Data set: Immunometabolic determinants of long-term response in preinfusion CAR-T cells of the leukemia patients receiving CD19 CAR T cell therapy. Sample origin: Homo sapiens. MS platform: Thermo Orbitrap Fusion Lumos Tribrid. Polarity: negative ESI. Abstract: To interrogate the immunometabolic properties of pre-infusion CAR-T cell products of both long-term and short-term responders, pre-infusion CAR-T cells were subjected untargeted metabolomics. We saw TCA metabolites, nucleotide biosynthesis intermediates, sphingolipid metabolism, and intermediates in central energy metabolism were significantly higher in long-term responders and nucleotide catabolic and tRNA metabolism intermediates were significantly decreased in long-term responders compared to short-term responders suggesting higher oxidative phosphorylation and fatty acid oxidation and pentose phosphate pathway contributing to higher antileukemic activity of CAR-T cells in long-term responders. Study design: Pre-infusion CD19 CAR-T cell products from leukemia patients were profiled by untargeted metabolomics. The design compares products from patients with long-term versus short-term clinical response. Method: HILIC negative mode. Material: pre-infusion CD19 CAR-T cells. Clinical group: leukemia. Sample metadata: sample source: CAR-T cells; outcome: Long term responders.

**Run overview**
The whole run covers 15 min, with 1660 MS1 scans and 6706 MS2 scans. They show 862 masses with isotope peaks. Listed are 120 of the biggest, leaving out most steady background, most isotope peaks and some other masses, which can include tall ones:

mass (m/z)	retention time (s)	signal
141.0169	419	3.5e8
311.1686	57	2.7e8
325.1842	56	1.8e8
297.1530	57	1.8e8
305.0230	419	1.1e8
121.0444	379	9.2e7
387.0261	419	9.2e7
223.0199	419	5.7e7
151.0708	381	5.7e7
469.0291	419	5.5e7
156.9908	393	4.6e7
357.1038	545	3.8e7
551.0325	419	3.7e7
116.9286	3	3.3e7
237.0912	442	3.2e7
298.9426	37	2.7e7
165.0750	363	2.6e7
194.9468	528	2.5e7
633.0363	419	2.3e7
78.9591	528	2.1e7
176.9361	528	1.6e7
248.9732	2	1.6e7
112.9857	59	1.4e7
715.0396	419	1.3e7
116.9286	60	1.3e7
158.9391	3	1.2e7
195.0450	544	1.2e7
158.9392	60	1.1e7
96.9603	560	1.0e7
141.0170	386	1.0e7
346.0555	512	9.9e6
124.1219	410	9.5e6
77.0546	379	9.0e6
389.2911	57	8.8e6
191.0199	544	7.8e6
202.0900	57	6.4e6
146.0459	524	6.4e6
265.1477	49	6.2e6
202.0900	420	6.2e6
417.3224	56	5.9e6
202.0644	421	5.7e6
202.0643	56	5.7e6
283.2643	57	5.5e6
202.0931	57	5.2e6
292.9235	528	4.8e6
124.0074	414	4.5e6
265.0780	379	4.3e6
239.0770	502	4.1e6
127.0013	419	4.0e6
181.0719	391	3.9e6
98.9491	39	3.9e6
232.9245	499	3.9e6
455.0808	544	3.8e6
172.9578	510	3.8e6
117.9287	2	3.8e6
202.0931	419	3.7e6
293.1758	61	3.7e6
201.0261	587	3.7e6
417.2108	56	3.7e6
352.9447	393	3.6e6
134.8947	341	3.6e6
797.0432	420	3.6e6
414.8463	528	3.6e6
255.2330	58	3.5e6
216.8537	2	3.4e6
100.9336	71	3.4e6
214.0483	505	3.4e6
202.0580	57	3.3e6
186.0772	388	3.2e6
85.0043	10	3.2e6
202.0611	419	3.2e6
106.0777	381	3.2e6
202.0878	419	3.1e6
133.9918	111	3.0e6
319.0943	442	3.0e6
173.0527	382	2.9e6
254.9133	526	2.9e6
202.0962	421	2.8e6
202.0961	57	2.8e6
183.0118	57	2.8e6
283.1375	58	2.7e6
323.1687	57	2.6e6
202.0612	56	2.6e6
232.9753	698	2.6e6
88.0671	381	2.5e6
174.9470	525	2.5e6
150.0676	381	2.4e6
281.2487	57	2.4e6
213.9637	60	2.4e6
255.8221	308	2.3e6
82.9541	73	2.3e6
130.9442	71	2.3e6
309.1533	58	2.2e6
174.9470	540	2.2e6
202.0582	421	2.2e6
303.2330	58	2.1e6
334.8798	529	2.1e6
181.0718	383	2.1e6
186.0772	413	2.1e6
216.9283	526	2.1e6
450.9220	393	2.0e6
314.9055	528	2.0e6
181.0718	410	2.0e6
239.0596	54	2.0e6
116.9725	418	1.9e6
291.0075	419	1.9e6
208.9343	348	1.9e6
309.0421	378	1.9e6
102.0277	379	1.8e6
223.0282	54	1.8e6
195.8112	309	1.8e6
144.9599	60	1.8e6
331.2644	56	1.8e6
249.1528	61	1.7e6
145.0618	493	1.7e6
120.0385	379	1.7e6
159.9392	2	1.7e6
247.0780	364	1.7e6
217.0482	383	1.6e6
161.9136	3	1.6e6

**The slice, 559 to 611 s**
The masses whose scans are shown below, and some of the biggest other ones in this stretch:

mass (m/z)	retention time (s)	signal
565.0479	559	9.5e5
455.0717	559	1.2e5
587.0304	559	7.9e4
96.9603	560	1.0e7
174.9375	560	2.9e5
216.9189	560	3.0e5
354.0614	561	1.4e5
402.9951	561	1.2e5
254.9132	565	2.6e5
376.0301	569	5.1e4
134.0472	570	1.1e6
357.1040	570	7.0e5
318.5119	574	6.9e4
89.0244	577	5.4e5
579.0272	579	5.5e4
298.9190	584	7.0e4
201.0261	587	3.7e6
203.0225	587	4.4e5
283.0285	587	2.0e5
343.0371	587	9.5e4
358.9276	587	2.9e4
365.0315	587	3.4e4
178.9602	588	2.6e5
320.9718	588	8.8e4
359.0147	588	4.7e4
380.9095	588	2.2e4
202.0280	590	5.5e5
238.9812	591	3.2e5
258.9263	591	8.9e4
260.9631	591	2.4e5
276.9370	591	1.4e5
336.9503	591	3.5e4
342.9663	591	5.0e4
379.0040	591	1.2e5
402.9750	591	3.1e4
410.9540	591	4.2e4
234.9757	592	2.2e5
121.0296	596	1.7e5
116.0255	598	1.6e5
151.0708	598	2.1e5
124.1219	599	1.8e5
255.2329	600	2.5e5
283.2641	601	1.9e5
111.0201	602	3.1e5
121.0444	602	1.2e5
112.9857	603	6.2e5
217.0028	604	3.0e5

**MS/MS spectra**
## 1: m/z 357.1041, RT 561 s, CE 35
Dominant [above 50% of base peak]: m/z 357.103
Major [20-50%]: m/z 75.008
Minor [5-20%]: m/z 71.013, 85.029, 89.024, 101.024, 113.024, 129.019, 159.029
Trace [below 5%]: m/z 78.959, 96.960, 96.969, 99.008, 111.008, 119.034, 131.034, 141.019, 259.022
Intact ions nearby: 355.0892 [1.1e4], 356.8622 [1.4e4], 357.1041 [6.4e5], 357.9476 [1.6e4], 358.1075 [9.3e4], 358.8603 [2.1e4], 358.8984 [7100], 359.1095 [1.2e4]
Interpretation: [M-H]- of Lactobionic acid (C12H22O12); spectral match. O=C(O)C(O)C(O)C(OC1OC(CO)C(O)C(O)C1O)C(O)CO Regioisomers cannot be ruled out by MS2.
Peaks: 71.013 C3H3O2-; 75.008 C2H3O3-; 85.029 C4H5O2-; 89.024 C3H5O3-; 99.008 C4H3O3-; 101.024 C4H5O3-; 111.008 C5H3O3-; 113.024 C5H5O3-; 119.034 C4H7O4-; 129.019 C5H5O4-; 131.034 C5H7O4-; 141.019 C6H5O4-; 159.029 C6H7O5- (loss of C6H14O7); 357.103 C12H21O12- precursor

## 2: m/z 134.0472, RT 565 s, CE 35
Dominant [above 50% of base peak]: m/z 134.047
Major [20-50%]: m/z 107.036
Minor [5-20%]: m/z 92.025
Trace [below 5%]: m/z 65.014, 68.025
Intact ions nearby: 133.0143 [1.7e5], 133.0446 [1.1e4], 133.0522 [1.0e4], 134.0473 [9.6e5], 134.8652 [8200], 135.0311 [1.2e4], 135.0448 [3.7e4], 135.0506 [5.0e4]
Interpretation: Level 2: Adenine | C5H5N5 | [M-H]- | Nc1ncnc2[nH]cnc12.
Peaks: 65.014 C3HN2- (loss of C2H3N3); 92.025 C4H2N3- (loss of CH2N2); 107.036 C4H3N4- (loss of HCN); 134.047 C5H4N5- precursor

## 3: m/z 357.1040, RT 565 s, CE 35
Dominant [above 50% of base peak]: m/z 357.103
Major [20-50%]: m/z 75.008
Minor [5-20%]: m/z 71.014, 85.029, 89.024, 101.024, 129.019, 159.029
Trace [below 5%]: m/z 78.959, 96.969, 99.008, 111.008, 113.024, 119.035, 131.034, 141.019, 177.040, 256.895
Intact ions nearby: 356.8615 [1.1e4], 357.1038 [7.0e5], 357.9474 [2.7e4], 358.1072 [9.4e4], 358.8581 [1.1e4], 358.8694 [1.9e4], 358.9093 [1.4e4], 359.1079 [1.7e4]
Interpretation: Lactobionic acid, C12H22O12, [M-H]-, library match (level 2). SMILES O=C(O)C(O)C(O)C(OC1OC(CO)C(O)C(O)C1O)C(O)CO No standard was run, so an isomer is possible.
Peaks: 71.014 C3H3O2-; 75.008 C2H3O3-; 85.029 C4H5O2-; 89.024 C3H5O3-; 99.008 C4H3O3-; 101.024 C4H5O3-; 111.008 C5H3O3-; 113.024 C5H5O3-; 119.035 C4H7O4-; 129.019 C5H5O4-; 131.034 C5H7O4-; 141.019 C6H5O4-; 159.029 C6H7O5- (loss of C6H14O7); 177.040 C6H9O6- (loss of C6H12O6); 357.103 C12H21O12- precursor

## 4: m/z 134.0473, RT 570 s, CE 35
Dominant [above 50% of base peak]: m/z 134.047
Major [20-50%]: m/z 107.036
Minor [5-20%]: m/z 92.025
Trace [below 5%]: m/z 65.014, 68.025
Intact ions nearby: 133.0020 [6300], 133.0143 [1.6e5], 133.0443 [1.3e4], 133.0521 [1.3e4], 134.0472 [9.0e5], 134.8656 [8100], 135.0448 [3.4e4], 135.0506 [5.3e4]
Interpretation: Adenine, C5H5N5, [M-H]-, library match (level 2). SMILES c12nc[nH]c1ncnc2N Stereochemistry is not determined.
Peaks: 65.014 C3HN2- (loss of C2H3N3); 92.025 C4H2N3- (loss of CH2N2); 107.036 C4H3N4- (loss of HCN); 134.047 C5H4N5- precursor

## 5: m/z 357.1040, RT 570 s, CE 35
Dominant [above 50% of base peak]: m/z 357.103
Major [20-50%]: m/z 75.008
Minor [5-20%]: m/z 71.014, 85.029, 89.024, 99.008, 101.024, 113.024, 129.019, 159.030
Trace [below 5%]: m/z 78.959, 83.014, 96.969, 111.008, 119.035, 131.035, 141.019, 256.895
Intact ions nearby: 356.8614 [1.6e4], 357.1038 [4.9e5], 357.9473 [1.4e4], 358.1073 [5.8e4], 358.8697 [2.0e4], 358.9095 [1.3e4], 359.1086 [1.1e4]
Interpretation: Lactobionic acid, C12H22O12, [M-H]-, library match (level 2). SMILES O=C(O)C(O)C(O)C(OC1OC(CO)C(O)C(O)C1O)C(O)CO Isomers are not excluded.
Peaks: 71.014 C3H3O2-; 75.008 C2H3O3-; 83.014 C4H3O2-; 85.029 C4H5O2-; 89.024 C3H5O3-; 99.008 C4H3O3-; 101.024 C4H5O3-; 111.008 C5H3O3-; 113.024 C5H5O3-; 119.035 C4H7O4-; 129.019 C5H5O4-; 131.035 C5H7O4-; 141.019 C6H5O4-; 159.030 C6H7O5- (loss of C6H14O7); 357.103 C12H21O12- precursor

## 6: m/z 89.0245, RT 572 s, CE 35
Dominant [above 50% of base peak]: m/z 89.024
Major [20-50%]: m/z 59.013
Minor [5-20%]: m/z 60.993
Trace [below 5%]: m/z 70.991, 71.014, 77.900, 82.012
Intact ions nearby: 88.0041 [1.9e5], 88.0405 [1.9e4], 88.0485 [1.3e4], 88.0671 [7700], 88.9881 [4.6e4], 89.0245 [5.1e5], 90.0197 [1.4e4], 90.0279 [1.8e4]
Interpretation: The ion is C3H5O3-. (p = 0.98).
Peaks: 59.013 C2H3O2- (loss of CH2O); 60.993 CHO3- (loss of C2H4); 71.014 C3H3O2- (loss of H2O); 89.024 C3H5O3- precursor

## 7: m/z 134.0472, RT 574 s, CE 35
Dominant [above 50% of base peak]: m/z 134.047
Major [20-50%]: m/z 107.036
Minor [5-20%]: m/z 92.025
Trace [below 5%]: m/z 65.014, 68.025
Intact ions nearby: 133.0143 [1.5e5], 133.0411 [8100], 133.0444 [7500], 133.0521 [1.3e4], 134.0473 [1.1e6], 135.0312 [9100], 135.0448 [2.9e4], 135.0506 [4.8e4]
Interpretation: Neutral formula C5H5N5 ([M-H]-); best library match Adenine, SMILES Nc1ncnc2[nH]cnc12. Stereochemistry is not determined.
Peaks: 65.014 C3HN2- (loss of C2H3N3); 92.025 C4H2N3- (loss of CH2N2); 107.036 C4H3N4- (loss of HCN); 134.047 C5H4N5- precursor

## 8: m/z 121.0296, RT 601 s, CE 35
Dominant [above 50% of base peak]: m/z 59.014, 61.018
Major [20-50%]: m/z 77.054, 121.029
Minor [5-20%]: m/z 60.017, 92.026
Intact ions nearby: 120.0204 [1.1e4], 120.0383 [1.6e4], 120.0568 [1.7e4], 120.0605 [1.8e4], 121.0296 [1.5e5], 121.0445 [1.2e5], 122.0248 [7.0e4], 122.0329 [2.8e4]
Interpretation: Likely formula C7H6O2 ([M-H]-, ion C7H5O2-).

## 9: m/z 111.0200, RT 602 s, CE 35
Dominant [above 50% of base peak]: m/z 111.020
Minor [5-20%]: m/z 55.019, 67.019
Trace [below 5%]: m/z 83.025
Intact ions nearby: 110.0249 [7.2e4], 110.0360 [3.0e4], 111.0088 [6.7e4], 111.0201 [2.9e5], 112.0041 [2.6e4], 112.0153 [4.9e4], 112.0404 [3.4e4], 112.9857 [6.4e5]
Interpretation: Likely formula C4H4N2O2 ([M-H]-, ion C4H3N2O2-). (p = 0.89).
Chance of each structure for C4H4N2O2 [M-H]-: 2-(oxadiazol-4-yl)acetaldehyde, O=CCc1conn1: 0.06; 5-methyloxadiazole-4-carbaldehyde, Cc1onnc1C=O: 0.04; 6-hydroxy-4H-pyridazin-3-one, O=C1CC=C(O)N=N1: 0.03; not listed: 0.87
Peaks: 55.019 C3H3O- (loss of CN2O); 83.025 C3H3N2O- (loss of CO); 111.020 C4H3N2O2- precursor

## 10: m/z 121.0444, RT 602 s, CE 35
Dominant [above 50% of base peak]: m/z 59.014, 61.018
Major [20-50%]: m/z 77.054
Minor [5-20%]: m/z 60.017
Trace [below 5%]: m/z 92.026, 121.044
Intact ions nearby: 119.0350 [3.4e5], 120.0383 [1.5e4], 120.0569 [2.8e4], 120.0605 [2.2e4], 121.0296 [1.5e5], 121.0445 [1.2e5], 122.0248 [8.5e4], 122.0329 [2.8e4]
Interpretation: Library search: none. No formula scored well. The spectrum may be mixed.

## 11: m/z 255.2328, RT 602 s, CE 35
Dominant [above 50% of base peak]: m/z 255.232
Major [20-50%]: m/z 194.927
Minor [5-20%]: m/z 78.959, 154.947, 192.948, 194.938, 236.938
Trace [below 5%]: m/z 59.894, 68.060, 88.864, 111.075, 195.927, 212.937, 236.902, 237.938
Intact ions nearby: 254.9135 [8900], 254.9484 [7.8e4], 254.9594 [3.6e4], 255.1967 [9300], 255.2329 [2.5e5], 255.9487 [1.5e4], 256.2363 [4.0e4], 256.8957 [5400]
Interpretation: Tentative composition C16H31O2-.

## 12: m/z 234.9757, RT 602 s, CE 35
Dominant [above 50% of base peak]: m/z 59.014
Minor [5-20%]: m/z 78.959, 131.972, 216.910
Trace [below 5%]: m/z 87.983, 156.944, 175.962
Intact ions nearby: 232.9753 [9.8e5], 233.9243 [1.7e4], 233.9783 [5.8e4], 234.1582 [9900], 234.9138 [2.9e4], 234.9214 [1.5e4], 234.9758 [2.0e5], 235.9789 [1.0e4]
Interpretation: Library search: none. Ranked ion formulas (unconfirmed): C6H4ClN2O6- 0.21. By mass alone: 59.014 C2H3O2-.

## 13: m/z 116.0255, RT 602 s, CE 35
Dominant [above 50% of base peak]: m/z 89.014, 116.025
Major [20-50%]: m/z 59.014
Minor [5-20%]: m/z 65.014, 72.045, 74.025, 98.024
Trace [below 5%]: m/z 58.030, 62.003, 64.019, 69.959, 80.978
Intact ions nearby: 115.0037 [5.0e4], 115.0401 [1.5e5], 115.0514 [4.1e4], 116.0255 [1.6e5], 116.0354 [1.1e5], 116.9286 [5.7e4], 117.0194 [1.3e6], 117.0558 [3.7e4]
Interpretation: Likely formula C6H3N3 ([M-H]-, ion C6H2N3-).

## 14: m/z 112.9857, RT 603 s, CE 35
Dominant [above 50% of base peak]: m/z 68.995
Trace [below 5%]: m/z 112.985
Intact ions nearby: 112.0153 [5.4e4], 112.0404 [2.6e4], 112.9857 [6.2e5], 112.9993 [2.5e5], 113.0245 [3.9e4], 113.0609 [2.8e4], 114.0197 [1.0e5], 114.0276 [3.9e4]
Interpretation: Likely formula C2HF3O2 ([M-H]-, ion C2F3O2-). (p = 0.90). Likely class: Carboxylic acids and derivatives. This scan alone may not settle the call.
Chance of each structure for C2HF3O2 [M-H]-: Trifluoroacetic acid, O=C(O)C(F)(F)F: 0.43; 2,2-difluoro-2-hydroxyacetyl fluoride, O=C(F)C(O)(F)F: 0.08; 3,3,4-trifluorodioxetane, FC1OOC1(F)F: 0.03; not listed: 0.46
Peaks: 68.995 CF3- (loss of CO2); 112.985 C2F3O2- precursor

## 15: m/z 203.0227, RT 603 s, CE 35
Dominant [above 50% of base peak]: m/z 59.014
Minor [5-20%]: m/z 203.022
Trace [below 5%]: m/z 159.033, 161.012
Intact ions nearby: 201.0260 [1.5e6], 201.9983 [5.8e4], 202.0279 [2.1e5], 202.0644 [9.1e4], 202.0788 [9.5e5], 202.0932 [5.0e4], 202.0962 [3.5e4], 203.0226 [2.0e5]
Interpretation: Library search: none. Ranked ion formulas (unconfirmed): C4H11O7S- 0.08. By mass alone: 59.014 C2H3O2-.

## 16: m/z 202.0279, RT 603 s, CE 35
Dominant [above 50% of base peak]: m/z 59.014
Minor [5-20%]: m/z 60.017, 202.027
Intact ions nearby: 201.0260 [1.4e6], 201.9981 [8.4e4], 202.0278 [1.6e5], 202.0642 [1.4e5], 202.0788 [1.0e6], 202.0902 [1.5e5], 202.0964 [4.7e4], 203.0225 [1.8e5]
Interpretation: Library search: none. Ranked ion formulas (unconfirmed): C8H9ClNO3- 0.20. By mass alone: 59.014 C2H3O2-. The spectrum may be mixed.

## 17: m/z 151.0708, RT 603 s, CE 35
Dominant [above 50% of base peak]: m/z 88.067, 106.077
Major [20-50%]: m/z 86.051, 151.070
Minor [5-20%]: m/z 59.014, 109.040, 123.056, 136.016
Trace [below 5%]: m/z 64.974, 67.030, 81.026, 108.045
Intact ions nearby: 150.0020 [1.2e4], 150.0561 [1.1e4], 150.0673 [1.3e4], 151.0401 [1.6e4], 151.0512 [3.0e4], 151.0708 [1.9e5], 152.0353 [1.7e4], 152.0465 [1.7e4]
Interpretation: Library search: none. No formula scored well. By mass alone: 59.014 C2H3O2-.

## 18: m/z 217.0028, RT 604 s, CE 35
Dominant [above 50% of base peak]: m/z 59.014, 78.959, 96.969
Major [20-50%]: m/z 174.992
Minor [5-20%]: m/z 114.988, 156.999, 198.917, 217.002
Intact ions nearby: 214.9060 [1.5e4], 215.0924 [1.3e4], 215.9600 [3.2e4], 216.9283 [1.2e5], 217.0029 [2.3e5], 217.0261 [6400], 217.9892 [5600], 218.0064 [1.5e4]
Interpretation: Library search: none. No formula scored well. Precursor loses C2H2O to 174.992. By mass alone: 59.014 C2H3O2-.

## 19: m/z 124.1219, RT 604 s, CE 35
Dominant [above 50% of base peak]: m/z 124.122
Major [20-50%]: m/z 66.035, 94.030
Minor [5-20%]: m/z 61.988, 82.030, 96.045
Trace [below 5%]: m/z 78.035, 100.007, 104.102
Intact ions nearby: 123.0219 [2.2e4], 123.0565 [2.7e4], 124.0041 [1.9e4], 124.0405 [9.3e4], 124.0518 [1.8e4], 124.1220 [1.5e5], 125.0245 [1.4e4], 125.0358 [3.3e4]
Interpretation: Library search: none. No formula scored well. The spectrum may be mixed.

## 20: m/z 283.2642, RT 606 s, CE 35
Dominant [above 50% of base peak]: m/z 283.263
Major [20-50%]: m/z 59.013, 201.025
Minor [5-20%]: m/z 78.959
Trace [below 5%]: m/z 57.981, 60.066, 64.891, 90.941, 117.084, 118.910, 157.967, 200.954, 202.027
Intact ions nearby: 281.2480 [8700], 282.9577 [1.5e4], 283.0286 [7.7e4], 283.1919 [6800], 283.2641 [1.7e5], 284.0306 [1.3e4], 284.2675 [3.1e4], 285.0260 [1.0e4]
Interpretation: The ion is C18H35O2-. This scan alone may not settle the call.

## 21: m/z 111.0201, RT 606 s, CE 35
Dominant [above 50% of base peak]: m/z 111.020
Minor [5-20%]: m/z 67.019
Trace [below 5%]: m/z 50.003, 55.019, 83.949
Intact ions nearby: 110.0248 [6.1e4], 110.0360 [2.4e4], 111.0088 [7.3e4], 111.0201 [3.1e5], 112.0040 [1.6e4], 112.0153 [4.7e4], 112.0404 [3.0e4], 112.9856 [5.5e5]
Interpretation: Likely formula C4H4N2O2 ([M-H]-, ion C4H3N2O2-).

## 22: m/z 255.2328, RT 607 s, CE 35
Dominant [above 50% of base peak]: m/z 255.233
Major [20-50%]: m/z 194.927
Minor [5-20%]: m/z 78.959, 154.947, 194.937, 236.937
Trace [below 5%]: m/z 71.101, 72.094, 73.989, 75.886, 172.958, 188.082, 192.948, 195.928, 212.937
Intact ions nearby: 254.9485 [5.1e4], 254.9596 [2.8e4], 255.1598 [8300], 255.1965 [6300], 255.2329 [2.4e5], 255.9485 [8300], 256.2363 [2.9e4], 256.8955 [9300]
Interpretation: Tentative composition C16H31O2-.

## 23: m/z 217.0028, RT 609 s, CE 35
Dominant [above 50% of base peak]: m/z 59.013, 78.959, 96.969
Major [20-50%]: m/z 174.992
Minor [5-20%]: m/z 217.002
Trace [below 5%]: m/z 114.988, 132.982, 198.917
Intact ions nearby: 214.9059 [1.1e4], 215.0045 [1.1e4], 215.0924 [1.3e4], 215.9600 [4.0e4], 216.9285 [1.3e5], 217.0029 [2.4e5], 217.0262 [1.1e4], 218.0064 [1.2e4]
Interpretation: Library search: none. Ranked ion formulas (unconfirmed): C6H6N2O5P- 0.12. Precursor loses C2H2O to 174.992. By mass alone: 59.013 C2H3O2-.

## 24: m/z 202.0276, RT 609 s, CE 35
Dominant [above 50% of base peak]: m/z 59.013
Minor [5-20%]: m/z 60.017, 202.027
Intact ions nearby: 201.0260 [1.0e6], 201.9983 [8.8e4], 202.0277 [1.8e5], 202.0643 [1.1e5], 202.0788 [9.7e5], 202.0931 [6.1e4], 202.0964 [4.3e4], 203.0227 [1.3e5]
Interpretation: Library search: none. Ranked ion formulas (unconfirmed): C8H9ClNO3- 0.31. By mass alone: 59.013 C2H3O2-. The spectrum may be mixed.

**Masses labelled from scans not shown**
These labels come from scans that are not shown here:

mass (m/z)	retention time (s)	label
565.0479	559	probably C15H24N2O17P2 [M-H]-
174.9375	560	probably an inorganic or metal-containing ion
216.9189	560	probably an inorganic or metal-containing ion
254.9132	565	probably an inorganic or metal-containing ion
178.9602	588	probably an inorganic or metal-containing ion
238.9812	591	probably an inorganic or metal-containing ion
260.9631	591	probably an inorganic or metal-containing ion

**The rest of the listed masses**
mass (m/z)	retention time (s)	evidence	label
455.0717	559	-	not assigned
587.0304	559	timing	probably [M+Na-2H]- of the molecule that gives 565.0479 (C15H24N2O17P2)
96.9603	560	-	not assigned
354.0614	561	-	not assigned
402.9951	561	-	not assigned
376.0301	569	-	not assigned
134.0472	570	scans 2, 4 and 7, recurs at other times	putatively Adenine, C5H5N5 [M-H]- (perhaps background, or a peak's tail)
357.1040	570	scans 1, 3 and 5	putatively Lactobionic acid or an isomer, C12H22O12 [M-H]-
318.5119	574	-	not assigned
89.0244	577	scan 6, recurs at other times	C3H5O3- (perhaps background, or a peak's tail)
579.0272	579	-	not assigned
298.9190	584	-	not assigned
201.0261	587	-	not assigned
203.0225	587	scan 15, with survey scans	probably an isotope peak of 201.0261
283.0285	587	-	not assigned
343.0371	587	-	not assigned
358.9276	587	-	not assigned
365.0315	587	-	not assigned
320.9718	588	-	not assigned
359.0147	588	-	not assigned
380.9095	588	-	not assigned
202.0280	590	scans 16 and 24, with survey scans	probably an isotope peak of 201.0261
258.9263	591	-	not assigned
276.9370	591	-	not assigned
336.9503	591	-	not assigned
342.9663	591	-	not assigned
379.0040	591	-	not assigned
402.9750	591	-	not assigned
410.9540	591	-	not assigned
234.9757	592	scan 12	not assigned
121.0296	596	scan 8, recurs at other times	probably C7H6O2 [M-H]- (perhaps background, or a peak's tail)
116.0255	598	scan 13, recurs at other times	probably C6H3N3 [M-H]- (perhaps background, or a peak's tail)
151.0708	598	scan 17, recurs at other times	not assigned (perhaps background, or a peak's tail)
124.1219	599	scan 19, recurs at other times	not assigned (perhaps background, or a peak's tail)
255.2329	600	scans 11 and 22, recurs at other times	tentatively C16H31O2- (perhaps background, or a peak's tail)
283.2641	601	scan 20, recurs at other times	probably C18H35O2- (perhaps background, or a peak's tail)
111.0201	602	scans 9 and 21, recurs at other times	probably C4H4N2O2 [M-H]- (perhaps background, or a peak's tail)
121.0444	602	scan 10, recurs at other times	not assigned (perhaps background, or a peak's tail)
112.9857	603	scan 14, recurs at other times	probably C2HF3O2 [M-H]- (perhaps background, or a peak's tail)
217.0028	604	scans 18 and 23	not assigned

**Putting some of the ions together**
- At 559 s, 2 masses probably come from one molecule, C15H24N2O17P2: 565.0479 [M-H]- and 587.0304 [M+Na-2H]-.